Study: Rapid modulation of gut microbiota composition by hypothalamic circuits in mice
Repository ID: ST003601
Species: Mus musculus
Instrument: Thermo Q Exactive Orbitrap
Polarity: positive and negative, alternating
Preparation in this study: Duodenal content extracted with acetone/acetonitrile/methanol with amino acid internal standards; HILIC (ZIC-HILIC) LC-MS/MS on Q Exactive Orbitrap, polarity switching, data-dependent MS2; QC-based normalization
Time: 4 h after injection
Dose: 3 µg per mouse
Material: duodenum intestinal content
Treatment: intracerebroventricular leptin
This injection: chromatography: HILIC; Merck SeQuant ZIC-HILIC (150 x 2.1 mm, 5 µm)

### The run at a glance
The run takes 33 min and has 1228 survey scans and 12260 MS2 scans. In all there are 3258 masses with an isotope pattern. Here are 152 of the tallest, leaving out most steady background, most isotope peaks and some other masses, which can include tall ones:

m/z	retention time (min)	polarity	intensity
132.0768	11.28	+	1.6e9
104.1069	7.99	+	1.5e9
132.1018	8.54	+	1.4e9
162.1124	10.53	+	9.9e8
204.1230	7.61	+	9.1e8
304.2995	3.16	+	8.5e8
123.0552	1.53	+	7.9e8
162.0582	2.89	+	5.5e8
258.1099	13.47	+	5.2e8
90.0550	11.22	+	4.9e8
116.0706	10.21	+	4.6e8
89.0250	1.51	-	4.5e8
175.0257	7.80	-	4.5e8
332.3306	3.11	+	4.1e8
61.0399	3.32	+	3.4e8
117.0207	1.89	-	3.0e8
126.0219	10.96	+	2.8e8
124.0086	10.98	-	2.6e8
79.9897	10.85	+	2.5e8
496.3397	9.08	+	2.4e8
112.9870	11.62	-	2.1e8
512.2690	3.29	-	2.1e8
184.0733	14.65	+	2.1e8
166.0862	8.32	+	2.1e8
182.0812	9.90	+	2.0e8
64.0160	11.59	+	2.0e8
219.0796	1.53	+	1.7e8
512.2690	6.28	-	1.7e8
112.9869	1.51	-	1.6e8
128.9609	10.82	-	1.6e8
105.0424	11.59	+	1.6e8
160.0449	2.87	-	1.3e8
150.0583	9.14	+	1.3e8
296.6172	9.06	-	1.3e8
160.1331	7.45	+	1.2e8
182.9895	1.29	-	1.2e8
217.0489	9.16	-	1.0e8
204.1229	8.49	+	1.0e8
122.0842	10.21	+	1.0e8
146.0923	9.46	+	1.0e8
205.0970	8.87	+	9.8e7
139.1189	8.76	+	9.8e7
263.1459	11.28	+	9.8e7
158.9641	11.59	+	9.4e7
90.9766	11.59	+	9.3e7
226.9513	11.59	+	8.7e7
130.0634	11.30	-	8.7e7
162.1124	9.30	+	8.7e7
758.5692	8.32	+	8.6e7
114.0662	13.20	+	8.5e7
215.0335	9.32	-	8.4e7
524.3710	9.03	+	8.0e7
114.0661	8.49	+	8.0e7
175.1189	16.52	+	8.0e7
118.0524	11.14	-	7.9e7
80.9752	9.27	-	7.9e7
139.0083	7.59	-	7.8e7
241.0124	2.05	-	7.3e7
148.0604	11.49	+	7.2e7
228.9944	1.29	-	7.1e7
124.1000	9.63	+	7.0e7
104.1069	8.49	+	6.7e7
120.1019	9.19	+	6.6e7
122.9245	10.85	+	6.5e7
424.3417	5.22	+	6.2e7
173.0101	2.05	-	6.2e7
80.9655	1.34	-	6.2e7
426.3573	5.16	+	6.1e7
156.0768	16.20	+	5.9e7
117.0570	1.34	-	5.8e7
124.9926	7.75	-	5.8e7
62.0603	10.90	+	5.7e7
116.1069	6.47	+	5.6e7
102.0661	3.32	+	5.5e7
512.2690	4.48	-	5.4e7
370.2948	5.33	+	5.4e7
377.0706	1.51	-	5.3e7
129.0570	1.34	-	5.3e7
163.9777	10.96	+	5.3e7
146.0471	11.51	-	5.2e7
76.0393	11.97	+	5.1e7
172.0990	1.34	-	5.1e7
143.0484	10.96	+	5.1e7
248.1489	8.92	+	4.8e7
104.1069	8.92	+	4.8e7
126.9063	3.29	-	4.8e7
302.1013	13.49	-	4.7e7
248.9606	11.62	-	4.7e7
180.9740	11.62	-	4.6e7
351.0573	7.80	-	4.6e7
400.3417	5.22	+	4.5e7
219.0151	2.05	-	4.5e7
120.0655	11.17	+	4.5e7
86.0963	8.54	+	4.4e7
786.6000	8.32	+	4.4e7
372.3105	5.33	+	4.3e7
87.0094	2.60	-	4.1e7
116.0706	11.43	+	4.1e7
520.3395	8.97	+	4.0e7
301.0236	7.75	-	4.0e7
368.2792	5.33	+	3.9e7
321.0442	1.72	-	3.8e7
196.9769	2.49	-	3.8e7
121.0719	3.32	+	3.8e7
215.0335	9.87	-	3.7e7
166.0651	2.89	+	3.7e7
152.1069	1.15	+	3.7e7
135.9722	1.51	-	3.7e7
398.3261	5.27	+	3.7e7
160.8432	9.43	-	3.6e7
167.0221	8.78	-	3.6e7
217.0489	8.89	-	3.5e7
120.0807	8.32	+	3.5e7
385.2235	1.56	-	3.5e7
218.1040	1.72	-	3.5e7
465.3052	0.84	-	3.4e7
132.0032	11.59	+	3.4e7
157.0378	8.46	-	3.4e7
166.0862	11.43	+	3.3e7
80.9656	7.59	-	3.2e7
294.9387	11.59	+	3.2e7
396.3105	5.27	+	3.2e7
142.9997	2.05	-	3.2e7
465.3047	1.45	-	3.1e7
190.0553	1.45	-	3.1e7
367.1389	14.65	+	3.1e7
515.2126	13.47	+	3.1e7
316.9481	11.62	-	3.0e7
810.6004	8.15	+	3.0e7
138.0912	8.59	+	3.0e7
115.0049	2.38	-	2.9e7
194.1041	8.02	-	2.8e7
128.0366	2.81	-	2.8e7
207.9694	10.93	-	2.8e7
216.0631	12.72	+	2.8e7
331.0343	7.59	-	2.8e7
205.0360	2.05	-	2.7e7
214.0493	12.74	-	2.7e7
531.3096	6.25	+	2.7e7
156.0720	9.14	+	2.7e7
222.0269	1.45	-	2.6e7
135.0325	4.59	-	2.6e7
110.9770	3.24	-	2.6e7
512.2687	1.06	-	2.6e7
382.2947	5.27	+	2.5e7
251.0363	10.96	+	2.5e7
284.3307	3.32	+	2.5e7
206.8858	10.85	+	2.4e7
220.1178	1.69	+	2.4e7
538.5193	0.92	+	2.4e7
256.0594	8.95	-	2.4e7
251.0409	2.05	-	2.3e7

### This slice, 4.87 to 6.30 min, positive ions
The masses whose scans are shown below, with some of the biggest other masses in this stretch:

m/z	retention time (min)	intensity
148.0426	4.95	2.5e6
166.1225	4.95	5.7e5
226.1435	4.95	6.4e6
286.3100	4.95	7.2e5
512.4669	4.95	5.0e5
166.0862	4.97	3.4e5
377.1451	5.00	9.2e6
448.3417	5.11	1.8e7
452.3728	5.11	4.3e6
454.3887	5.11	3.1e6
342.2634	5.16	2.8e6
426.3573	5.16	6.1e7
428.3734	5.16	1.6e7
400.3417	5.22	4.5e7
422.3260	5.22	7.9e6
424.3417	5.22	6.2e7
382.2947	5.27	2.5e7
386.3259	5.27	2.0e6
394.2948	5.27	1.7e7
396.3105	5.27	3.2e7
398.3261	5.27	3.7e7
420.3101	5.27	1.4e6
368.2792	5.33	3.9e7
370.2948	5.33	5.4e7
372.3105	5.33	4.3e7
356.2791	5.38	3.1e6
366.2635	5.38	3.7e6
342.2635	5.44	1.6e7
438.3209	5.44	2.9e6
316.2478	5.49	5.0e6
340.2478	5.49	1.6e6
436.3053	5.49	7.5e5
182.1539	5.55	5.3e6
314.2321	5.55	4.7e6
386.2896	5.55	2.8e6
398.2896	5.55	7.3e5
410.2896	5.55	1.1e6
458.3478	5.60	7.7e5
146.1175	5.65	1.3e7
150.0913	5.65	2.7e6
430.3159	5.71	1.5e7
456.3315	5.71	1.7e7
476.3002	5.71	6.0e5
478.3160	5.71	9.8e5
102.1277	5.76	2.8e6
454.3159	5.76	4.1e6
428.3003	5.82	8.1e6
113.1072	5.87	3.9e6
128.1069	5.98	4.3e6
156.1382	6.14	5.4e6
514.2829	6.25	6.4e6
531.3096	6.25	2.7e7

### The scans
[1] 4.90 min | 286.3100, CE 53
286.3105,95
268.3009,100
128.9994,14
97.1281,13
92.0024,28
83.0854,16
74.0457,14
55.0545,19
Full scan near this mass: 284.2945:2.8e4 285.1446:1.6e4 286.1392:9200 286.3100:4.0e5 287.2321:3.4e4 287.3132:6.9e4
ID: Ion formula C18H40NO+; adduct and structure open. Estimated probability 0.98.
Fragment ions: m/z 55.0545 C4H7+ | m/z 83.0854 C6H11+ | m/z 268.3009 C18H38N+ (loss of H2O) | m/z 286.3105 C18H40NO+ precursor

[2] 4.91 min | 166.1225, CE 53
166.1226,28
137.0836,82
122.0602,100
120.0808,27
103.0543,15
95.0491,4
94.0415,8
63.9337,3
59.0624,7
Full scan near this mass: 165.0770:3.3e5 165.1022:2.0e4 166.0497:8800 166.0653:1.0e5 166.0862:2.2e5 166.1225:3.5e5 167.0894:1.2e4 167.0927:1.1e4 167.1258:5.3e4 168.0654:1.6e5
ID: Ion formula C10H16NO+; adduct and structure open. Estimated probability 1.00.
Fragment ions: m/z 95.0491 C6H7O+ (loss of C4H9N) | m/z 103.0543 C8H7+ | m/z 120.0808 C8H10N+ (loss of C2H6O) | m/z 122.0602 C7H8NO+ (loss of C3H8) | m/z 137.0836 C8H11NO+• | m/z 166.1226 C10H16NO+ precursor

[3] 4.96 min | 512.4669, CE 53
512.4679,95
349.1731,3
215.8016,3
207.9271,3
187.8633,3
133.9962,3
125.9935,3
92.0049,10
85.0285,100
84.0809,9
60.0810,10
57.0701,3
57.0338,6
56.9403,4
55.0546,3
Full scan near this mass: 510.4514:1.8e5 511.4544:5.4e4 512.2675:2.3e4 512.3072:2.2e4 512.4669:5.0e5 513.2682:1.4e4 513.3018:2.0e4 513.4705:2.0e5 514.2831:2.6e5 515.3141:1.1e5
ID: Ion formula C31H62NO4+; adduct and structure open. Estimated probability 1.00. Class: Fatty Acyls.
Fragment ions: m/z 57.0338 C3H5O+ | m/z 60.0810 C3H10N+ | m/z 84.0809 C5H10N+ | m/z 85.0285 C4H5O2+ | m/z 512.4679 C31H62NO4+ precursor

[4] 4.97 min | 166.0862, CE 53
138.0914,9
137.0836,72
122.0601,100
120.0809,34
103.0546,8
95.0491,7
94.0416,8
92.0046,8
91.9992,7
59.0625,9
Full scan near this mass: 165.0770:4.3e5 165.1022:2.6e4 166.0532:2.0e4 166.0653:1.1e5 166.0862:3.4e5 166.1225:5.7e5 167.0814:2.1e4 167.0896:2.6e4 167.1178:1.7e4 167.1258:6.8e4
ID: Likely formula C9H11NO2 ([M+H]+, ion C9H12NO2+). Estimated probability 0.91.
Fragment ions: m/z 95.0491 C6H7O+ (loss of C3H5NO) | m/z 103.0546 C8H7+ (loss of CH5NO2) | m/z 120.0809 C8H10N+ (loss of CH2O2) | m/z 122.0601 C7H8NO+ (loss of C2H4O) | m/z 137.0836 C8H11NO+• | m/z 138.0914 C8H12NO+ (loss of CO)

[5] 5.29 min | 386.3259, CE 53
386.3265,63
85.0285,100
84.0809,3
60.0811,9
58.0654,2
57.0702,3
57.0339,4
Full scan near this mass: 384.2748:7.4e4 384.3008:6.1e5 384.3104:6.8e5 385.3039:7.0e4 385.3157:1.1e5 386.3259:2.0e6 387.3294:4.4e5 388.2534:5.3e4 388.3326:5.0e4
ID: Ion formula C22H44NO4+; adduct and structure open. Estimated probability 1.00. Class: Fatty Acyls.
Fragment ions: m/z 60.0811 C3H10N+ | m/z 85.0285 C4H5O2+ | m/z 386.3265 C22H44NO4+ precursor

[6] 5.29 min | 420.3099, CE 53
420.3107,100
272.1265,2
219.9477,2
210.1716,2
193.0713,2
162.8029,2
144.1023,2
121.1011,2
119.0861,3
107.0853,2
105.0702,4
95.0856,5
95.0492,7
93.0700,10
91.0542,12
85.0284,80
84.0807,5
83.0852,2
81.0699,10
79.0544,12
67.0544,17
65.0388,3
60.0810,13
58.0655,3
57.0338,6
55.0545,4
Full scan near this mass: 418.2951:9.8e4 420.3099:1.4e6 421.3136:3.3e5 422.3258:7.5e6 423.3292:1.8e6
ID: A weak lead: CAR 18:4, C25H41NO4, [M+H]+. Estimated probability 0.57.
Fragment ions: m/z 55.0545 C4H7+ | m/z 57.0338 C3H5O+ | m/z 60.0810 C3H10N+ | m/z 67.0544 C5H7+ | m/z 79.0544 C6H7+ | m/z 81.0699 C6H9+ | m/z 84.0807 C5H10N+ | m/z 85.0284 C4H5O2+ | m/z 91.0542 C7H7+ | m/z 93.0700 C7H9+ | m/z 95.0492 C6H7O+ | m/z 95.0856 C7H11+ | m/z 105.0702 C8H9+ | m/z 119.0861 C9H11+ | m/z 420.3107 C25H42NO4+ precursor

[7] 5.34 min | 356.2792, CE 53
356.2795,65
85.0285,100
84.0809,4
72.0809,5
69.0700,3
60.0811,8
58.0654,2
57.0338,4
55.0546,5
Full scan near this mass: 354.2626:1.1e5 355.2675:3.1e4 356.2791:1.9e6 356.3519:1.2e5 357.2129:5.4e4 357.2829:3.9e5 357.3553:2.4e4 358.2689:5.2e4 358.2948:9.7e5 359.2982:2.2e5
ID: Fragments are those of a acylcarnitine. Mass fits CAR 13:1, C20H37NO4, as [M+H]+.
Fragment ions: m/z 55.0546 C4H7+ | m/z 57.0338 C3H5O+ | m/z 60.0811 C3H10N+ | m/z 72.0809 C4H10N+ | m/z 85.0285 C4H5O2+ | m/z 356.2795 C20H38NO4+ precursor

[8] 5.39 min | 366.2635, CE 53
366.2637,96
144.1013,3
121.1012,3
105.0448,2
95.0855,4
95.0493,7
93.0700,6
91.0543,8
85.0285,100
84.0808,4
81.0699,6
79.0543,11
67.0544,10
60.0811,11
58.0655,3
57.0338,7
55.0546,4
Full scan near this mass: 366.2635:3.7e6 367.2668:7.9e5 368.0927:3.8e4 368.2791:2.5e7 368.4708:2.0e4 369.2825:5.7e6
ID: Ion formula C21H36NO4+; adduct and structure open. Estimated probability 0.97. Class: Fatty Acyls.
Fragment ions: m/z 55.0546 C4H7+ | m/z 57.0338 C3H5O+ | m/z 60.0811 C3H10N+ | m/z 67.0544 C5H7+ | m/z 79.0543 C6H7+ | m/z 81.0699 C6H9+ | m/z 84.0808 C5H10N+ | m/z 85.0285 C4H5O2+ | m/z 91.0543 C7H7+ | m/z 93.0700 C7H9+ | m/z 95.0493 C6H7O+ | m/z 95.0855 C7H11+ | m/z 366.2637 C21H36NO4+ precursor

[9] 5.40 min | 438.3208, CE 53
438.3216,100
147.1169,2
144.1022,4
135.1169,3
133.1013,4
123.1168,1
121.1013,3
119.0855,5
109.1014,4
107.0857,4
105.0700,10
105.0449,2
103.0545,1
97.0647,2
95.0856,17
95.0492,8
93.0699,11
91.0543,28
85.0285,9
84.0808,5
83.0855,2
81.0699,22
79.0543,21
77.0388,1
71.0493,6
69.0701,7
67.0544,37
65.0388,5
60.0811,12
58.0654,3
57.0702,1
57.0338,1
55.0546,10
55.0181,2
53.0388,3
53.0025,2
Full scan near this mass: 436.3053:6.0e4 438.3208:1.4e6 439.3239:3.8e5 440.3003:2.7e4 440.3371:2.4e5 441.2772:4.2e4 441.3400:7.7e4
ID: Ion formula C25H44NO5+; adduct and structure open. Estimated probability 1.00.
Fragment ions: m/z 53.0025 C3HO+ | m/z 53.0388 C4H5+ | m/z 55.0181 C3H3O+ | m/z 55.0546 C4H7+ | m/z 58.0654 C3H8N+ | m/z 60.0811 C3H10N+ | m/z 65.0388 C5H5+ | m/z 67.0544 C5H7+ | m/z 69.0701 C5H9+ | m/z 71.0493 C4H7O+ | m/z 79.0543 C6H7+ | m/z 81.0699 C6H9+ | m/z 83.0855 C6H11+ | m/z 84.0808 C5H10N+ | m/z 85.0285 C4H5O2+ | m/z 91.0543 C7H7+ | m/z 93.0699 C7H9+ | m/z 95.0492 C6H7O+ | m/z 95.0856 C7H11+ | m/z 97.0647 C6H9O+ | m/z 105.0700 C8H9+ | m/z 107.0857 C8H11+ | m/z 109.1014 C8H13+ | m/z 119.0855 C9H11+ | m/z 121.1013 C9H13+ | m/z 133.1013 C10H13+ | m/z 135.1169 C10H15+ | m/z 144.1022 C7H14NO2+ | m/z 147.1169 C11H15+ | m/z 438.3216 C25H44NO5+ precursor

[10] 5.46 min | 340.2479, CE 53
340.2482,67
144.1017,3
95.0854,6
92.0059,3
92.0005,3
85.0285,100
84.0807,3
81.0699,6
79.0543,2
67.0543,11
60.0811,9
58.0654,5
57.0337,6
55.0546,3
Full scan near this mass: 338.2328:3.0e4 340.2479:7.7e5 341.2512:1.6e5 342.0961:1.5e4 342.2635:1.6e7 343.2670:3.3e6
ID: CAR 12:2, C19H33NO4, [M+H]+; acylcarnitine by its class-specific fragments.
Fragment ions: m/z 57.0337 C3H5O+ | m/z 58.0654 C3H8N+ | m/z 60.0811 C3H10N+ | m/z 67.0543 C5H7+ | m/z 81.0699 C6H9+ | m/z 85.0285 C4H5O2+ | m/z 95.0854 C7H11+ | m/z 340.2482 C19H34NO4+ precursor

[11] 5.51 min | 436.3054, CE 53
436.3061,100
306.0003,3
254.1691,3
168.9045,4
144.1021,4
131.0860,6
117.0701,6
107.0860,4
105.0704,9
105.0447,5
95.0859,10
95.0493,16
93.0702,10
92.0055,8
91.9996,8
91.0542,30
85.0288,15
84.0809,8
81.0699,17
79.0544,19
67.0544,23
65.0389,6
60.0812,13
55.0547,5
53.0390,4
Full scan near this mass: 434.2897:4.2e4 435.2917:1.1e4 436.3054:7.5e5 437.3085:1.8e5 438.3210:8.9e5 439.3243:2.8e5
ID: [M+H]+ of CAR 18:4;O, C25H41NO5 (rule-based lipid annotation).
Fragment ions: m/z 53.0390 C4H5+ | m/z 55.0547 C4H7+ | m/z 60.0812 C3H10N+ | m/z 65.0389 C5H5+ | m/z 67.0544 C5H7+ | m/z 79.0544 C6H7+ | m/z 81.0699 C6H9+ | m/z 84.0809 C5H10N+ | m/z 85.0288 C4H5O2+ | m/z 91.0542 C7H7+ | m/z 93.0702 C7H9+ | m/z 95.0493 C6H7O+ | m/z 95.0859 C7H11+ | m/z 105.0704 C8H9+ | m/z 107.0860 C8H11+ | m/z 117.0701 C9H9+ | m/z 131.0860 C10H11+ | m/z 144.1021 C7H14NO2+ | m/z 436.3061 C25H42NO5+ precursor

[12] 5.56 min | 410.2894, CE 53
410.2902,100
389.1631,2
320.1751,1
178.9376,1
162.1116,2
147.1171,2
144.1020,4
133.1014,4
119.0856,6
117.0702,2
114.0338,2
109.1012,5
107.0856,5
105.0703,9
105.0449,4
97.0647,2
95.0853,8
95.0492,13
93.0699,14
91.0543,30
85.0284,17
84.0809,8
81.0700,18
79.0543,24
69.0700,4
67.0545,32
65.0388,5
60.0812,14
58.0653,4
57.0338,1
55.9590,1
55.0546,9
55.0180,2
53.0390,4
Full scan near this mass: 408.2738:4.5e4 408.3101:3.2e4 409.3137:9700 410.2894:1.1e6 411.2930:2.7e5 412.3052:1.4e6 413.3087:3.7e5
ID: Lipid: CAR 16:3;O (C23H39NO5, [M+H]+).
Fragment ions: m/z 53.0390 C4H5+ | m/z 55.0180 C3H3O+ | m/z 55.0546 C4H7+ | m/z 57.0338 C3H5O+ | m/z 58.0653 C3H8N+ | m/z 60.0812 C3H10N+ | m/z 65.0388 C5H5+ | m/z 67.0545 C5H7+ | m/z 69.0700 C5H9+ | m/z 79.0543 C6H7+ | m/z 81.0700 C6H9+ | m/z 84.0809 C5H10N+ | m/z 85.0284 C4H5O2+ | m/z 91.0543 C7H7+ | m/z 93.0699 C7H9+ | m/z 95.0492 C6H7O+ | m/z 95.0853 C7H11+ | m/z 97.0647 C6H9O+ | m/z 105.0703 C8H9+ | m/z 107.0856 C8H11+ | m/z 109.1012 C8H13+ | m/z 117.0702 C9H9+ | m/z 119.0856 C9H11+ | m/z 133.1014 C10H13+ | m/z 144.1020 C7H14NO2+ | m/z 147.1171 C11H15+ | m/z 162.1116 C7H16NO3+ | m/z 410.2902 C23H40NO5+ precursor

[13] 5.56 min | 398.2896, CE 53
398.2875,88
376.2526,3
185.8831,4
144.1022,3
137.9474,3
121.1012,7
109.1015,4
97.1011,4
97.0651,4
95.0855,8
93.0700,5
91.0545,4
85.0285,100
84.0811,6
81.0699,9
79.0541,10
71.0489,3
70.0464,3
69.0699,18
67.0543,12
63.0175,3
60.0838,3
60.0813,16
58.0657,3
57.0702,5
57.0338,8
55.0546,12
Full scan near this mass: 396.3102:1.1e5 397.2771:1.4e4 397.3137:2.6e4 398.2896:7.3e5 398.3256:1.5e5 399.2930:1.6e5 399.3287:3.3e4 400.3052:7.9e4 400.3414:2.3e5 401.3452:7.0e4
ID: acylcarnitine; CAR 15:2;O; C22H39NO5; [M+H]+.
Fragment ions: m/z 55.0546 C4H7+ | m/z 57.0338 C3H5O+ | m/z 57.0702 C4H9+ | m/z 60.0813 C3H10N+ | m/z 67.0543 C5H7+ | m/z 69.0699 C5H9+ | m/z 79.0541 C6H7+ | m/z 81.0699 C6H9+ | m/z 84.0811 C5H10N+ | m/z 85.0285 C4H5O2+ | m/z 91.0545 C7H7+ | m/z 93.0700 C7H9+ | m/z 95.0855 C7H11+ | m/z 121.1012 C9H13+ | m/z 398.2875 C22H40NO5+ precursor

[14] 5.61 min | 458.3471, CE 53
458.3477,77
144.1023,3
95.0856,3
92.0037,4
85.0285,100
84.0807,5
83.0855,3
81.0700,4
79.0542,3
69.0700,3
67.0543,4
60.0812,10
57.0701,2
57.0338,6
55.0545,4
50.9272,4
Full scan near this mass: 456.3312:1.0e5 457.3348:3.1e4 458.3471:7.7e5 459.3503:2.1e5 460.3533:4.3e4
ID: Level 3: CAR 18:1;O2 | C25H47NO6 | [M+H]+.
Fragment ions: m/z 57.0338 C3H5O+ | m/z 60.0812 C3H10N+ | m/z 67.0543 C5H7+ | m/z 84.0807 C5H10N+ | m/z 85.0285 C4H5O2+ | m/z 458.3477 C25H48NO6+ precursor

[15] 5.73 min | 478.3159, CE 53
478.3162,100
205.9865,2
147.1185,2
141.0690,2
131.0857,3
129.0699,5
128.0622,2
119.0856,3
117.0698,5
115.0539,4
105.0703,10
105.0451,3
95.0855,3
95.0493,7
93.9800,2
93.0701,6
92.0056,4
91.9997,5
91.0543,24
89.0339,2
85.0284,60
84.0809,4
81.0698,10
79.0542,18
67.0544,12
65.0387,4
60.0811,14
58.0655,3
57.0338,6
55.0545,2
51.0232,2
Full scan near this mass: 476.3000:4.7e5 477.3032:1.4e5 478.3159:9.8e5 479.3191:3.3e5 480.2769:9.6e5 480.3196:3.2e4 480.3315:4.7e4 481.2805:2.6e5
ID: Tentative composition C27H44NO6+. Estimated probability 0.84.
Structure candidates for C27H43NO6 [M+H]+, most likely first: CCCCCC(O)C=CC1=C(CC=CCCCC(=O)OC(CC(=O)[O-])C[N+](C)(C)C)C(=O)CC1, p=0.10 | CCCCCC(O)C=CC1=CCC(=O)C1CC=CCCCC(=O)OC(CC(=O)[O-])C[N+](C)(C)C, p=0.05 | other, p=0.85
Fragment ions: m/z 55.0545 C4H7+ | m/z 57.0338 C3H5O+ | m/z 58.0655 C3H8N+ | m/z 60.0811 C3H10N+ | m/z 65.0387 C5H5+ | m/z 67.0544 C5H7+ | m/z 79.0542 C6H7+ | m/z 81.0698 C6H9+ | m/z 84.0809 C5H10N+ | m/z 85.0284 C4H5O2+ | m/z 91.0543 C7H7+ | m/z 93.0701 C7H9+ | m/z 95.0493 C6H7O+ | m/z 95.0855 C7H11+ | m/z 105.0703 C8H9+ | m/z 115.0539 C9H7+ | m/z 117.0698 C9H9+ | m/z 119.0856 C9H11+ | m/z 129.0699 C10H9+ | m/z 131.0857 C10H11+ | m/z 478.3162 C27H44NO6+ precursor

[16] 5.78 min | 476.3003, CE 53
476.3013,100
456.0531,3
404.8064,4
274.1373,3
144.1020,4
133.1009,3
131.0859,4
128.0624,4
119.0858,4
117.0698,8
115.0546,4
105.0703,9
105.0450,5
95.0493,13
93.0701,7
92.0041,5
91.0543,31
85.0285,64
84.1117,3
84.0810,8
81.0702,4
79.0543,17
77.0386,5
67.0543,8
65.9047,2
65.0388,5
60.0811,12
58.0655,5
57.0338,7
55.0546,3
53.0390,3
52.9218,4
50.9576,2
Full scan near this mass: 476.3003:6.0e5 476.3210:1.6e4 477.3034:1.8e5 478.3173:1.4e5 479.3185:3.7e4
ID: A weak lead: CAR 20:6;O2, C27H41NO6, [M+H]+. Estimated probability 0.66.
Fragment ions: m/z 53.0390 C4H5+ | m/z 55.0546 C4H7+ | m/z 57.0338 C3H5O+ | m/z 58.0655 C3H8N+ | m/z 60.0811 C3H10N+ | m/z 65.0388 C5H5+ | m/z 67.0543 C5H7+ | m/z 77.0386 C6H5+ | m/z 79.0543 C6H7+ | m/z 81.0702 C6H9+ | m/z 84.0810 C5H10N+ | m/z 85.0285 C4H5O2+ | m/z 91.0543 C7H7+ | m/z 93.0701 C7H9+ | m/z 95.0493 C6H7O+ | m/z 105.0703 C8H9+ | m/z 115.0546 C9H7+ | m/z 117.0698 C9H9+ | m/z 119.0858 C9H11+ | m/z 131.0859 C10H11+ | m/z 133.1009 C10H13+ | m/z 144.1020 C7H14NO2+ | m/z 476.3013 C27H42NO6+ precursor

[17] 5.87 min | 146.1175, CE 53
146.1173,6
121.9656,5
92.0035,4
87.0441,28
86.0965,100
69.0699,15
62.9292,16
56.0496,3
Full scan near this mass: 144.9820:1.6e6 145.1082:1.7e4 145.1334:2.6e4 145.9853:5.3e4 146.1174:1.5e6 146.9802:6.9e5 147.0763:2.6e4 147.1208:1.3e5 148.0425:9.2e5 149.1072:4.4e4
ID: Ion formula C7H16NO2+; adduct and structure open. Estimated probability 1.00. Class: Carboxylic acids and derivatives.
Fragment ions: m/z 69.0699 C5H9+ (loss of C2H7NO2) | m/z 86.0965 C5H12N+ (loss of C2H4O2) | m/z 87.0441 C4H7O2+ (loss of C3H9N) | m/z 146.1173 C7H16NO2+ precursor

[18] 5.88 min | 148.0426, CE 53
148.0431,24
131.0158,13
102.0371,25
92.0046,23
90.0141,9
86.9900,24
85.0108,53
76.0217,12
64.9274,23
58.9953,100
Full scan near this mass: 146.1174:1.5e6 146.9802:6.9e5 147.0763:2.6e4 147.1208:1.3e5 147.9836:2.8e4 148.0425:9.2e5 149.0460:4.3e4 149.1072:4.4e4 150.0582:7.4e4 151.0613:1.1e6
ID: Ion formula C5H10NO2S+; adduct and structure open. Estimated probability 1.00. Class: Carboxylic acids and derivatives.
Fragment ions: m/z 58.9953 C2H3S+ (loss of C3H7NO2) | m/z 76.0217 C2H6NS+ (loss of C3H4O2) | m/z 85.0108 C4H5S+ (loss of CH5NO2) | m/z 86.9900 C3H3OS+ (loss of C2H7NO) | m/z 102.0371 C4H8NS+ (loss of CH2O2) | m/z 131.0158 C5H7O2S+ (loss of NH3) | m/z 148.0431 C5H10NO2S+ precursor

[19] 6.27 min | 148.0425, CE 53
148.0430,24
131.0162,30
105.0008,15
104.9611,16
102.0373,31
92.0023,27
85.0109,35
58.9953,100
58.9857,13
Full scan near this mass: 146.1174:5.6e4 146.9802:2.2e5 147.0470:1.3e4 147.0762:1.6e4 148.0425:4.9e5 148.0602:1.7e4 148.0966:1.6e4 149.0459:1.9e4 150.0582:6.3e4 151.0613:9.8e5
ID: Ion formula C5H10NO2S+; adduct and structure open. Estimated probability 1.00. Class: Carboxylic acids and derivatives.
Fragment ions: m/z 58.9953 C2H3S+ (loss of C3H7NO2) | m/z 85.0109 C4H5S+ (loss of CH5NO2) | m/z 102.0373 C4H8NS+ (loss of CH2O2) | m/z 105.0008 C3H5O2S+ (loss of C2H5N) | m/z 131.0162 C5H7O2S+ (loss of NH3) | m/z 148.0430 C5H10NO2S+ precursor

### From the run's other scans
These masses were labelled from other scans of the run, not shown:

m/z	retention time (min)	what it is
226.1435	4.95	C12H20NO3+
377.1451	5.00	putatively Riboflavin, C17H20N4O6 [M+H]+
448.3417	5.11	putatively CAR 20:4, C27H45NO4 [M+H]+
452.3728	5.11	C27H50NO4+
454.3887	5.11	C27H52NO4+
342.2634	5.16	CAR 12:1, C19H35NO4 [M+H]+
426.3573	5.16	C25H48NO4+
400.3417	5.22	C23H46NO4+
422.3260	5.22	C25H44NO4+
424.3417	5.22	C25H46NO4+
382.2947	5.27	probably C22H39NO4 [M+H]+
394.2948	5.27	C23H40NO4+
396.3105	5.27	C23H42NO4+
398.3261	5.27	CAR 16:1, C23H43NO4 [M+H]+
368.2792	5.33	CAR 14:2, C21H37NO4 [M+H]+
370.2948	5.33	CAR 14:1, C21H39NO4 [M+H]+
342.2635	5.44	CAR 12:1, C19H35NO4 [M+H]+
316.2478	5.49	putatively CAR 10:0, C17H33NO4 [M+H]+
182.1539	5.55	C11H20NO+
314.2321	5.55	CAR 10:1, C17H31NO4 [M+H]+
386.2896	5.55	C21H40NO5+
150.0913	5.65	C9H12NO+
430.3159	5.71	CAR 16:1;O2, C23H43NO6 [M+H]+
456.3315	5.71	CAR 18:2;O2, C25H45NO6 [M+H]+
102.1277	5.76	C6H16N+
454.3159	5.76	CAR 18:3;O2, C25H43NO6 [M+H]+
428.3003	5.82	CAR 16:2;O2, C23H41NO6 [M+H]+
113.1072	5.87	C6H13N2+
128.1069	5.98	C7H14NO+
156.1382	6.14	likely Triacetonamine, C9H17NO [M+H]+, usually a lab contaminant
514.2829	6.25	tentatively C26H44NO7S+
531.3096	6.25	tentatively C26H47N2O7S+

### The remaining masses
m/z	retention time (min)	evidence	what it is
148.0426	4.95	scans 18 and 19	C5H10NO2S+
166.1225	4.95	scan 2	C10H16NO+
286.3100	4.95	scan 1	C18H40NO+
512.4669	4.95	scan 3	C31H62NO4+
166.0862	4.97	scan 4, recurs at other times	probably C9H11NO2 [M+H]+ (perhaps background, or a peak's tail)
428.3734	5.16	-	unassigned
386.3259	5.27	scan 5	C22H44NO4+
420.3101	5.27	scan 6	tentatively CAR 18:4, C25H41NO4 [M+H]+
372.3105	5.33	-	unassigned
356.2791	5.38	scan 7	CAR 13:1, C20H37NO4 [M+H]+
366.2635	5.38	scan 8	C21H36NO4+
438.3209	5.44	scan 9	C25H44NO5+
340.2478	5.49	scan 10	CAR 12:2, C19H33NO4 [M+H]+
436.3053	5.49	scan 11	CAR 18:4;O, C25H41NO5 [M+H]+
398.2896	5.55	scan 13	CAR 15:2;O, C22H39NO5 [M+H]+
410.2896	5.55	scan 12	CAR 16:3;O, C23H39NO5 [M+H]+
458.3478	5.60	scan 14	CAR 18:1;O2, C25H47NO6 [M+H]+
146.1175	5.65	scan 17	C7H16NO2+
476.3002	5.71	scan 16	tentatively CAR 20:6;O2, C27H41NO6 [M+H]+
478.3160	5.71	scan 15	tentatively C27H44NO6+